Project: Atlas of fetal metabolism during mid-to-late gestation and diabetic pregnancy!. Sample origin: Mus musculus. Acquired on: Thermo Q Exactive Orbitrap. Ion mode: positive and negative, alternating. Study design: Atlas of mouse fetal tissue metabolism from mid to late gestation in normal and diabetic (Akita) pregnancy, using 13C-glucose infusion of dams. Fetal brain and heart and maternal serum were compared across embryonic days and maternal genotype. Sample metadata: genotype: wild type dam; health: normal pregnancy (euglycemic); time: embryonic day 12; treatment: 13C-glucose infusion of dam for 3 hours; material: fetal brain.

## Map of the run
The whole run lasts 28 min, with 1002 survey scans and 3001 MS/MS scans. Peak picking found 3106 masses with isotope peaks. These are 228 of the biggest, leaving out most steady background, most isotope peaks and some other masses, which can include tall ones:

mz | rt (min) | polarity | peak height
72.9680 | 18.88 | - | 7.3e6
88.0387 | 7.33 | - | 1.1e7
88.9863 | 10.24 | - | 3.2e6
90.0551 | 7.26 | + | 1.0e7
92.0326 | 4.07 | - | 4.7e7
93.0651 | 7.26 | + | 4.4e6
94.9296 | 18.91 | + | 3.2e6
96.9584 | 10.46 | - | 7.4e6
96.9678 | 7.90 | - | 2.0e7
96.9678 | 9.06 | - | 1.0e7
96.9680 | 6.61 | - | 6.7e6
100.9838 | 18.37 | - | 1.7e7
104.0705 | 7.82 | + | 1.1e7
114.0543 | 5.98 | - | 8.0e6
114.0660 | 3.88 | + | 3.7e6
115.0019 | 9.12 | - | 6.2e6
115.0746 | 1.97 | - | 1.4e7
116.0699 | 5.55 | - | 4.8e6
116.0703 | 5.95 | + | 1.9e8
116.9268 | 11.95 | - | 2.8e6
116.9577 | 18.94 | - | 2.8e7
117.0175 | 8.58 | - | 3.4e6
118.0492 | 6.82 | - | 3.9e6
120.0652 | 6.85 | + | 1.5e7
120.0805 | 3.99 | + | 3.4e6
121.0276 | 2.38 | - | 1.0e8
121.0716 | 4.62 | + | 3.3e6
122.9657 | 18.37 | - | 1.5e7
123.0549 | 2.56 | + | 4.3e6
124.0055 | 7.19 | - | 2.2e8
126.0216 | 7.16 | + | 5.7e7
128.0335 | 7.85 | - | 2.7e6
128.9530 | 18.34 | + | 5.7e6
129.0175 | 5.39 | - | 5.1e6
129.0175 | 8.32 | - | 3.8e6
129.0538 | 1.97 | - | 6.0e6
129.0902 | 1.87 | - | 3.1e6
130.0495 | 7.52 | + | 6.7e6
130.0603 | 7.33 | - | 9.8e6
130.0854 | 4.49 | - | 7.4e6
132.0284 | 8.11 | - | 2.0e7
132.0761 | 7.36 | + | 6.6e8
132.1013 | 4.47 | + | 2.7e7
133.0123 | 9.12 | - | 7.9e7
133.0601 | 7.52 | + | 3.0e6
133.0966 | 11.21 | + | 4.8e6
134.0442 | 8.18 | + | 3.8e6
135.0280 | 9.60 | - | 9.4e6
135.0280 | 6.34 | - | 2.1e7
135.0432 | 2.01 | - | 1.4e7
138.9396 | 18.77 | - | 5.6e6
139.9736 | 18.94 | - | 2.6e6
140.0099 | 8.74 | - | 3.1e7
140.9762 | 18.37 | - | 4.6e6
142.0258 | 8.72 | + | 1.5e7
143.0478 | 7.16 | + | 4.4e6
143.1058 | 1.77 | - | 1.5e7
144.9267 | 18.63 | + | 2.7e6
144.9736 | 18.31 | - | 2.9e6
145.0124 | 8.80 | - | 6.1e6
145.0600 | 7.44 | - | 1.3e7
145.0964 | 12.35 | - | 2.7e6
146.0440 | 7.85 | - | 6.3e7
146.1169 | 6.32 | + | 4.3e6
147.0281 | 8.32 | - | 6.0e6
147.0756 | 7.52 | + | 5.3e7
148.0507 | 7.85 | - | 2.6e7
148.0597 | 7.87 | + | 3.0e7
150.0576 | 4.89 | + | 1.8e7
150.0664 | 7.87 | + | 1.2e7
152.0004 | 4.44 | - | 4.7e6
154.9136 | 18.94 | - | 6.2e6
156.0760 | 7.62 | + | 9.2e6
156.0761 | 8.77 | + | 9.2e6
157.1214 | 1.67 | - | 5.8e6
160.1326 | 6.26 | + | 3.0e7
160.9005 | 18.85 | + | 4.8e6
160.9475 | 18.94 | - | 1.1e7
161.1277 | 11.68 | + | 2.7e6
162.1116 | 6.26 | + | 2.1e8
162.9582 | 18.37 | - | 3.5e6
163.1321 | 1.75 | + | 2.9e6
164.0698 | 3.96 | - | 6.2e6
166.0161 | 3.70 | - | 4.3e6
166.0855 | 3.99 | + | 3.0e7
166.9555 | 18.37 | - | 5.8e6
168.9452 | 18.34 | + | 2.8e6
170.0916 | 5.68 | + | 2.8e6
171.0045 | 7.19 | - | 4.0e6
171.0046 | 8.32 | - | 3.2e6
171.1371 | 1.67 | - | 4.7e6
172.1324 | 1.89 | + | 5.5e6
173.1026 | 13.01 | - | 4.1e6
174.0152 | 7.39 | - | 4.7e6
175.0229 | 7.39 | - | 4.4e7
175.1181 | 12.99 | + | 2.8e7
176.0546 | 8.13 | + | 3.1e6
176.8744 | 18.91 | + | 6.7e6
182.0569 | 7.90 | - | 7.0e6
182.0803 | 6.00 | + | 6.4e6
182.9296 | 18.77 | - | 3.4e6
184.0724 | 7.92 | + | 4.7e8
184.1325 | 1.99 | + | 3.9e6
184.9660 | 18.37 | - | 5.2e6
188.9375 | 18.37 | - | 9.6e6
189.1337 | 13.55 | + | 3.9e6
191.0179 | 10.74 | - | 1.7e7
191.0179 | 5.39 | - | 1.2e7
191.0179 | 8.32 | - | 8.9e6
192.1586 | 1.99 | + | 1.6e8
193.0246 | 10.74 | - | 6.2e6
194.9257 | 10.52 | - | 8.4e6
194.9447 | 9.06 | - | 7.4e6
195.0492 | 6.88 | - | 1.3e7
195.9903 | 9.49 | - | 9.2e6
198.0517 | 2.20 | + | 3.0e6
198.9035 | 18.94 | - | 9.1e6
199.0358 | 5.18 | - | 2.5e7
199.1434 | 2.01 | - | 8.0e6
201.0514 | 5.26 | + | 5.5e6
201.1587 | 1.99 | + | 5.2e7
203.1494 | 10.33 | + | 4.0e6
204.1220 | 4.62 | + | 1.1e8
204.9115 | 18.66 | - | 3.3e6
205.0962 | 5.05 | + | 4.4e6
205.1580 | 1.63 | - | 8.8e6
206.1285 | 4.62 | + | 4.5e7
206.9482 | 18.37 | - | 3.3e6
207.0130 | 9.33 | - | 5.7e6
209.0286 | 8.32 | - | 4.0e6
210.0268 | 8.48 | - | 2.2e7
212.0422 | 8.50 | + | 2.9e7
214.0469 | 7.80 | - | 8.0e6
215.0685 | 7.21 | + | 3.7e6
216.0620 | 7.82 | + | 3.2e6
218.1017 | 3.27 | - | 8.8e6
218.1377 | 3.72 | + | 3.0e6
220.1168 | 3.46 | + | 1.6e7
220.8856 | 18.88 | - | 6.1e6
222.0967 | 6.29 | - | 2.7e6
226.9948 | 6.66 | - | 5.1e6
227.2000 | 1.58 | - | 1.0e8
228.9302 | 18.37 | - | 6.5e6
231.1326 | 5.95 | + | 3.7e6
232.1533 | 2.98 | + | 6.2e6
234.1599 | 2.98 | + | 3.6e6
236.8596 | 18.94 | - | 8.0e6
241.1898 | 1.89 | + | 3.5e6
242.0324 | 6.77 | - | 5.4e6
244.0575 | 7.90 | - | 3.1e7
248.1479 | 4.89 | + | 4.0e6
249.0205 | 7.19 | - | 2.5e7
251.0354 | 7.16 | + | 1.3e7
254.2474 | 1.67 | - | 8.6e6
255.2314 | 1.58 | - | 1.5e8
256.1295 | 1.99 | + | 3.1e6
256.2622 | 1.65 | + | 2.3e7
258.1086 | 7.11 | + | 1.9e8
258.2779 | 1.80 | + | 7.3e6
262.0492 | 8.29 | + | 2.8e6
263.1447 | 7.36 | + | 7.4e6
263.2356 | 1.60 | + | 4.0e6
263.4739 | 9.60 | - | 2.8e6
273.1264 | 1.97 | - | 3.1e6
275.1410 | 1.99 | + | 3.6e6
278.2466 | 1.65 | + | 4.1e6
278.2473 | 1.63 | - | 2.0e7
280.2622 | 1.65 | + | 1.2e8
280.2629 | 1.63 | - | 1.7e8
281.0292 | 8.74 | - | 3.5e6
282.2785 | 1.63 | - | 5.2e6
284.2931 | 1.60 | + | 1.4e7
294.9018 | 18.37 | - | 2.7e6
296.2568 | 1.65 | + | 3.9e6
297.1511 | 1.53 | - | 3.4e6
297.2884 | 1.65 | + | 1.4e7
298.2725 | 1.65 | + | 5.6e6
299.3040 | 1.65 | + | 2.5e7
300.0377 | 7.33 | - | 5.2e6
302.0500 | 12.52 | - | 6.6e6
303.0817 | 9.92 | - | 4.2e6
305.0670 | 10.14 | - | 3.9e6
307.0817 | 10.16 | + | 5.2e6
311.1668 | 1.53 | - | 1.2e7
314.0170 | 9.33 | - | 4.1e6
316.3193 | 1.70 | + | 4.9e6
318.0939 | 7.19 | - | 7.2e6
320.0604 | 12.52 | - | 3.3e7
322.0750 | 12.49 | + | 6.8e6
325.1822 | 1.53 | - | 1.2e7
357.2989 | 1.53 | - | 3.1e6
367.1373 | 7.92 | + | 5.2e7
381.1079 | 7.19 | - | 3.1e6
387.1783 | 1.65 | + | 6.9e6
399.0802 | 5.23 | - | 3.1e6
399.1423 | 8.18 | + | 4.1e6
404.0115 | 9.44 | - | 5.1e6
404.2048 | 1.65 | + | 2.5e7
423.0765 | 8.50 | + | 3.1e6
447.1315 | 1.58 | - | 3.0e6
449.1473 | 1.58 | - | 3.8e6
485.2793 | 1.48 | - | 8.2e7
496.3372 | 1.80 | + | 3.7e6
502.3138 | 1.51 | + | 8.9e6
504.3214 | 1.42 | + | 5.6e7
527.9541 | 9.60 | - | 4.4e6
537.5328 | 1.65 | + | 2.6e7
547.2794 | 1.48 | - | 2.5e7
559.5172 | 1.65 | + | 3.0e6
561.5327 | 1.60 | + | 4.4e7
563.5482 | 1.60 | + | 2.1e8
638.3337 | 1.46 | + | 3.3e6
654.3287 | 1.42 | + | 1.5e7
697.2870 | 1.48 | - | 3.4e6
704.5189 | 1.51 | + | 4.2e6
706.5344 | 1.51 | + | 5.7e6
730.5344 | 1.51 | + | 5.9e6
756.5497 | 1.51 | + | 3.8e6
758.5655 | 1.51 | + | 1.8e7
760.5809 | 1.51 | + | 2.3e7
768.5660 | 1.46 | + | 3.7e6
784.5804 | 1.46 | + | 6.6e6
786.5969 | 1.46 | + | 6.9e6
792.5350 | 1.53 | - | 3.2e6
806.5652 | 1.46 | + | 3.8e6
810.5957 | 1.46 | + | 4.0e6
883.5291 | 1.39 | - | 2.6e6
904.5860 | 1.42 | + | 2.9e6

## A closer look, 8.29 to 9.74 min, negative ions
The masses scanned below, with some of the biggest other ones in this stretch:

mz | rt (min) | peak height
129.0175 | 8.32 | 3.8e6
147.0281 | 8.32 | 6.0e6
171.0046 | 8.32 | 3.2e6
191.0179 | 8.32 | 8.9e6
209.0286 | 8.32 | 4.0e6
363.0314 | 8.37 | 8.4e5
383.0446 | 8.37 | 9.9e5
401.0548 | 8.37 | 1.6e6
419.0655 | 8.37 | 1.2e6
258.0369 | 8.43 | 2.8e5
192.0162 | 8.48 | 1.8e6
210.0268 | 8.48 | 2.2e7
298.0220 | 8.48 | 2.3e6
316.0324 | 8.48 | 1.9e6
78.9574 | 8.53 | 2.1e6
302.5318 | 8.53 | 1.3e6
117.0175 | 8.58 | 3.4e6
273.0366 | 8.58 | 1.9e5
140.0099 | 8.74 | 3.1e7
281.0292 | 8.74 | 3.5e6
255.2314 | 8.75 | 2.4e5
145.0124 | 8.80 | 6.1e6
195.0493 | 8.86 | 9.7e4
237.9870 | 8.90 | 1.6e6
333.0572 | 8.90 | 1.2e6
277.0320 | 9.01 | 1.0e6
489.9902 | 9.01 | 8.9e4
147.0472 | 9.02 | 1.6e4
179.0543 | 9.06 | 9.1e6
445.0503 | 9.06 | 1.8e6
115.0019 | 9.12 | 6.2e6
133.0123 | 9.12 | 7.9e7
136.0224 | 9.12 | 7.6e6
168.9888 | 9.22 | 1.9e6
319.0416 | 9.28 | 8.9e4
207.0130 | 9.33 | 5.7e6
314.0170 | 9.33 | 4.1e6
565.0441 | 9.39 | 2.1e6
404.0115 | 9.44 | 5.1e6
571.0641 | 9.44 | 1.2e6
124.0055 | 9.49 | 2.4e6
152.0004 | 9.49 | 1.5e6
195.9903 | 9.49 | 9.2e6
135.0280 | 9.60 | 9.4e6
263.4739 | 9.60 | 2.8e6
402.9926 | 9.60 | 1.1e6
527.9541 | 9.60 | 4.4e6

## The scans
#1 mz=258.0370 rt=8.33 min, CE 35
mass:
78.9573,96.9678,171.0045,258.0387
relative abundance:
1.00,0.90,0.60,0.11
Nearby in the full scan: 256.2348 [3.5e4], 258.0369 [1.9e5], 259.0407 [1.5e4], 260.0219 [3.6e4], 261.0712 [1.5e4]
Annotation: Ion formula probably C6H13NO8P-. This scan alone may not settle the call. Much of the strong signal is not assigned to this ion.

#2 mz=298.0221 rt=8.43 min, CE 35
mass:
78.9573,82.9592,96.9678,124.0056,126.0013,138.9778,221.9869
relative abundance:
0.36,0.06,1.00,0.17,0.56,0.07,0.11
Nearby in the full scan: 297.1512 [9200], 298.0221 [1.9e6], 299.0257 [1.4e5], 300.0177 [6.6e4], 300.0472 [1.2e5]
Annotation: Likely inorganic or metal-containing ion. This scan alone may not settle the call.

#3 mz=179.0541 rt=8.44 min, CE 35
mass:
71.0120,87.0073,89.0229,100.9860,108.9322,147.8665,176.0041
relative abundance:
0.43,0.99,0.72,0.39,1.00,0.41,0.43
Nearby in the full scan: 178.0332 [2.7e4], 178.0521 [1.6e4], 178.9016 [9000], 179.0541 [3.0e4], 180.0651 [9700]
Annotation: Composition C6H11O6-; not identified further. This scan alone may not settle the call. Much of the strong signal is not assigned to this ion.

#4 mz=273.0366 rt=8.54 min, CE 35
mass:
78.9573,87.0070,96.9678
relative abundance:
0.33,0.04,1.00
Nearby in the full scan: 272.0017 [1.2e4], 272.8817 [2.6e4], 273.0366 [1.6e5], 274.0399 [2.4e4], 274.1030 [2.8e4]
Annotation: Composition C7H14O9P-; not identified further. This scan alone may not settle the call. Much of the strong signal is not assigned to this ion.

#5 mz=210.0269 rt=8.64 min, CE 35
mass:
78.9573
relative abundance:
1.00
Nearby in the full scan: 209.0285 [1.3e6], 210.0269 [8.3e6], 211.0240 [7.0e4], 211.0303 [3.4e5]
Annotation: Composition C4H9N3O5P-; not identified further. This scan alone may not settle the call. Much of the strong signal is not assigned to this ion.

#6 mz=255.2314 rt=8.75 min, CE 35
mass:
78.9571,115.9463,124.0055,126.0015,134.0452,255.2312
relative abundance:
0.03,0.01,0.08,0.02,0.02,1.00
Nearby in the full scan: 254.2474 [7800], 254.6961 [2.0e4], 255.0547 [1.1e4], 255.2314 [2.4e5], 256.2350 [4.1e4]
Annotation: Ion formula probably C16H31O2-. This scan alone may not settle the call.

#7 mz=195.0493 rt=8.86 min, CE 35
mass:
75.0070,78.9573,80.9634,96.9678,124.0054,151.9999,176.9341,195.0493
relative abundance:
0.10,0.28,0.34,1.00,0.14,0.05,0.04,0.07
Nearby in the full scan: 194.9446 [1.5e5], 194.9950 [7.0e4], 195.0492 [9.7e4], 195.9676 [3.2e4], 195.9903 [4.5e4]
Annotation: Composition C6H11O7-; not identified further. This scan alone may not settle the call. Much of the strong signal is not assigned to this ion. The spectrum may be mixed.

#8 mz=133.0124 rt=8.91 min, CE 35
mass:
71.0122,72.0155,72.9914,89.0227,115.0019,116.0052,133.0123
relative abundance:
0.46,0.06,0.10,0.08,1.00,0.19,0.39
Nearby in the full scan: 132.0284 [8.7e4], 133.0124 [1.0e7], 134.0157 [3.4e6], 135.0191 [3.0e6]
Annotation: Losses from the precursor: H2O to 115.0019, C2H4O2 to 72.9914.

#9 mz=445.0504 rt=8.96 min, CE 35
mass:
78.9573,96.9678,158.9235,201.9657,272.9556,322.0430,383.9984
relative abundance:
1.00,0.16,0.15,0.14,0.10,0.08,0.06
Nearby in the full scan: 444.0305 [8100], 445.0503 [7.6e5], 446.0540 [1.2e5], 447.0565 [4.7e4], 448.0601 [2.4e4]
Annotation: Assigned ions: 272.9556 C5H7O9P2-, 201.9657 C4HN3O5P-. [M-H]- of C11H20N4O11P2, probably Cdp-ethanolamine, NCCOP(=O)(O)OP(=O)(O)OCC1OC(n2ccc(N)nc2=O)C(O)C1O. Much of the strong signal is not assigned to this ion.

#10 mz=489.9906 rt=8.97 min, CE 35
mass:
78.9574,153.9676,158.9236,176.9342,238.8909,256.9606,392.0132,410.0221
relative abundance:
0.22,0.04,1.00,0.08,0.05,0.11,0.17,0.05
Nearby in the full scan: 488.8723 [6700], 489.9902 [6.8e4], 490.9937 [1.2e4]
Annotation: [M-H]- of C10H16N5O12P3; best candidate, uncertain: Deoxyadenosine triphosphate, Nc1ncnc2c1ncn2C1CC(O)C(COP(=O)(O)OP(=O)(O)OP(=O)(O)O)O1. Much of the strong signal is not assigned to this ion.

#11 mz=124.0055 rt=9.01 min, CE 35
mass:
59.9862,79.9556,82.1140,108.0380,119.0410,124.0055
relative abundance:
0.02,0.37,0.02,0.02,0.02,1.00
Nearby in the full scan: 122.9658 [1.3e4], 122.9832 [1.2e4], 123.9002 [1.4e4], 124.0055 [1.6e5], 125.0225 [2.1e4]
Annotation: Likely inorganic or metal-containing ion.

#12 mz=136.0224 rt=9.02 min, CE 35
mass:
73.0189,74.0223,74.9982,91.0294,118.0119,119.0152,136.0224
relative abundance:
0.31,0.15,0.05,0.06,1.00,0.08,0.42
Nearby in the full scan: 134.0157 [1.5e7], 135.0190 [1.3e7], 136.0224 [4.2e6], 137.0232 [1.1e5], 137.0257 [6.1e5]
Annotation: Losses from the precursor: H2O to 118.0119.

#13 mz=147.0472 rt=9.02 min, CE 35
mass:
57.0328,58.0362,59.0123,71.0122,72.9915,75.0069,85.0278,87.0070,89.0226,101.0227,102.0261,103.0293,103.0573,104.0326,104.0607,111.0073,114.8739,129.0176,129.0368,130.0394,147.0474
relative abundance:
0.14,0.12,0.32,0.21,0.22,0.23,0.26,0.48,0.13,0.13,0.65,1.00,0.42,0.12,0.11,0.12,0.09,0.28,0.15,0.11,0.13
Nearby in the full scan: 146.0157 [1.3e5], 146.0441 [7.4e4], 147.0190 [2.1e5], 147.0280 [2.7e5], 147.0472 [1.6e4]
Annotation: Losses from the precursor: CO2 to 103.0573, CH3NO to 102.0261. The spectrum may be mixed.

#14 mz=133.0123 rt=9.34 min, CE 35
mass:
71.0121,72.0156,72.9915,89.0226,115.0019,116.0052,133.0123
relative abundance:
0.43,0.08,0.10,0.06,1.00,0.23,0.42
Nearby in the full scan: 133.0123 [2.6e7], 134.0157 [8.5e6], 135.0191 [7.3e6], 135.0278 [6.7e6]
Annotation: Losses from the precursor: H2O to 115.0019, C2H4O2 to 72.9915.

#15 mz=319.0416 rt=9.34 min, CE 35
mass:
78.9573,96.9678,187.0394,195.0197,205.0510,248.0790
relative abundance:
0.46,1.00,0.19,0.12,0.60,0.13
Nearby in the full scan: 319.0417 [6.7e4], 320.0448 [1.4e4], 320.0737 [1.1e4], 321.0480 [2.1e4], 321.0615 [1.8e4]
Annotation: Composition C8H16O11P-; not identified further. This scan alone may not settle the call. Much of the strong signal is not assigned to this ion.

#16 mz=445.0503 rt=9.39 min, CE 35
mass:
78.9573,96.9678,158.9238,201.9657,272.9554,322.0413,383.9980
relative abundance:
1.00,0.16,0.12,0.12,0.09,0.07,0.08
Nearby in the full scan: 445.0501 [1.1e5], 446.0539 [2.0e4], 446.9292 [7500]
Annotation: Fragment formulas: 383.9980 C9H12N3O10P2-, 201.9657 C4HN3O5P-. [M-H]- of C11H20N4O11P2, probably Cdp-ethanolamine, NCCOP(=O)(O)OP(=O)(O)OCC1OC(n2ccc(N)nc2=O)C(O)C1O. Much of the strong signal is not assigned to this ion.

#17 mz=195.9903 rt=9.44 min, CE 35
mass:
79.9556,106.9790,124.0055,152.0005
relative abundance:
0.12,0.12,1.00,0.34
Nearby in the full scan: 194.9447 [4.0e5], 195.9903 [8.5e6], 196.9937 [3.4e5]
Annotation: Losses from the precursor: CO2 to 152.0005. Ion C4H6NO6S-, likely [M-H]- of C4H7NO6S; structure open. Much of the strong signal is not assigned to this ion.

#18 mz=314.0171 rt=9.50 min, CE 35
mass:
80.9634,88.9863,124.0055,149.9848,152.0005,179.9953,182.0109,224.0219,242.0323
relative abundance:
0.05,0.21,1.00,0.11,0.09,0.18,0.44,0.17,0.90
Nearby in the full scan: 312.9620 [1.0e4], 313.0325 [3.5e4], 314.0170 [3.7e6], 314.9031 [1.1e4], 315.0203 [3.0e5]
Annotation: Assigned product ions: 242.0323 C6H12NO7S-, 224.0219 C6H10NO6S-. Composition C8H12NO10S-; not identified further.

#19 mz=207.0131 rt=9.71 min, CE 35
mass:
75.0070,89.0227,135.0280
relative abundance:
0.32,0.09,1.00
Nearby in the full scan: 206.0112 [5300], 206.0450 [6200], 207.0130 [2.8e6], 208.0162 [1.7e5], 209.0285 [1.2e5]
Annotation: Ion formula probably C6H7O8-. This scan alone may not settle the call. Much of the strong signal is not assigned to this ion.

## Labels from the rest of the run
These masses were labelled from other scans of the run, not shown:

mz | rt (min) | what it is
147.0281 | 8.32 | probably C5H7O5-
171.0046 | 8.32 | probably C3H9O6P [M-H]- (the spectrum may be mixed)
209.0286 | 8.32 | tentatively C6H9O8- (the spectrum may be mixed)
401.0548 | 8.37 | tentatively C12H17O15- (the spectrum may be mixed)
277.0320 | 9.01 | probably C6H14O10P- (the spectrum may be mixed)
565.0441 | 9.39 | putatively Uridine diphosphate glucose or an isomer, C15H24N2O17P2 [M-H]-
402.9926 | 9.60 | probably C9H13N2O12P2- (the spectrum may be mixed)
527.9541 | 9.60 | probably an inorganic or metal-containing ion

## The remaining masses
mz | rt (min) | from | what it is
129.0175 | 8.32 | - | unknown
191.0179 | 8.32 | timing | probably [M-H-H2O]- of the molecule that gives 209.0286 (tentatively C6H10O8)
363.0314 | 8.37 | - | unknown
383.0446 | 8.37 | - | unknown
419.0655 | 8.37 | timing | probably [2M-H]- of the molecule that gives 209.0286 (tentatively C6H10O8)
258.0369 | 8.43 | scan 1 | tentatively C6H13NO8P- (the spectrum may be mixed)
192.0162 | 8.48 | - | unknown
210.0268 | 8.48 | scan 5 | probably C4H9N3O5P- (the spectrum may be mixed)
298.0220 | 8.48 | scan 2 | probably an inorganic or metal-containing ion
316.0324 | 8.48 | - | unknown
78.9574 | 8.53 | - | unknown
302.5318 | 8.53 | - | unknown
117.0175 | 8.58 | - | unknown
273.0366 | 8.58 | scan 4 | probably C7H14O9P- (the spectrum may be mixed)
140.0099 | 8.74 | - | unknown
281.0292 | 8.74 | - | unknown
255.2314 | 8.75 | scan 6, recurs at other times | tentatively C16H31O2- (perhaps background, or a peak's tail)
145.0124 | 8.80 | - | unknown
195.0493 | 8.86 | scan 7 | probably C6H11O7- (the spectrum may be mixed)
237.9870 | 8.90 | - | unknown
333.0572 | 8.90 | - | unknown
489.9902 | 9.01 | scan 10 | tentatively Deoxyadenosine triphosphate, C10H16N5O12P3 [M-H]- (the spectrum may be mixed)
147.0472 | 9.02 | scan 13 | unknown
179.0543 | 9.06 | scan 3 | probably C6H11O6- (the spectrum may be mixed)
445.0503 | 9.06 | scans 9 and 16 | likely Cdp-ethanolamine, C11H20N4O11P2 [M-H]- (the spectrum may be mixed)
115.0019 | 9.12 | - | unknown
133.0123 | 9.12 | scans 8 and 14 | unknown
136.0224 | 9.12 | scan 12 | unknown
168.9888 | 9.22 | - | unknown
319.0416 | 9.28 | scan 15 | probably C8H16O11P- (the spectrum may be mixed)
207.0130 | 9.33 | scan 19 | tentatively C6H7O8- (the spectrum may be mixed)
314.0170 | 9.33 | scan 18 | probably C8H12NO10S-
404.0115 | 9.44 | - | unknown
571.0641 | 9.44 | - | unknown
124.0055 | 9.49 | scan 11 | probably an inorganic or metal-containing ion
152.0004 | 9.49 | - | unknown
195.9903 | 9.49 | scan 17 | probably C4H7NO6S [M-H]- (the spectrum may be mixed)
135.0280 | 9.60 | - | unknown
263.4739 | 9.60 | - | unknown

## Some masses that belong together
- At 8.32 min, 3 masses probably come from one molecule, C6H10O8: 209.0286 [M-H]-, 191.0179 [M-H-H2O]- and 419.0655 [2M-H]-.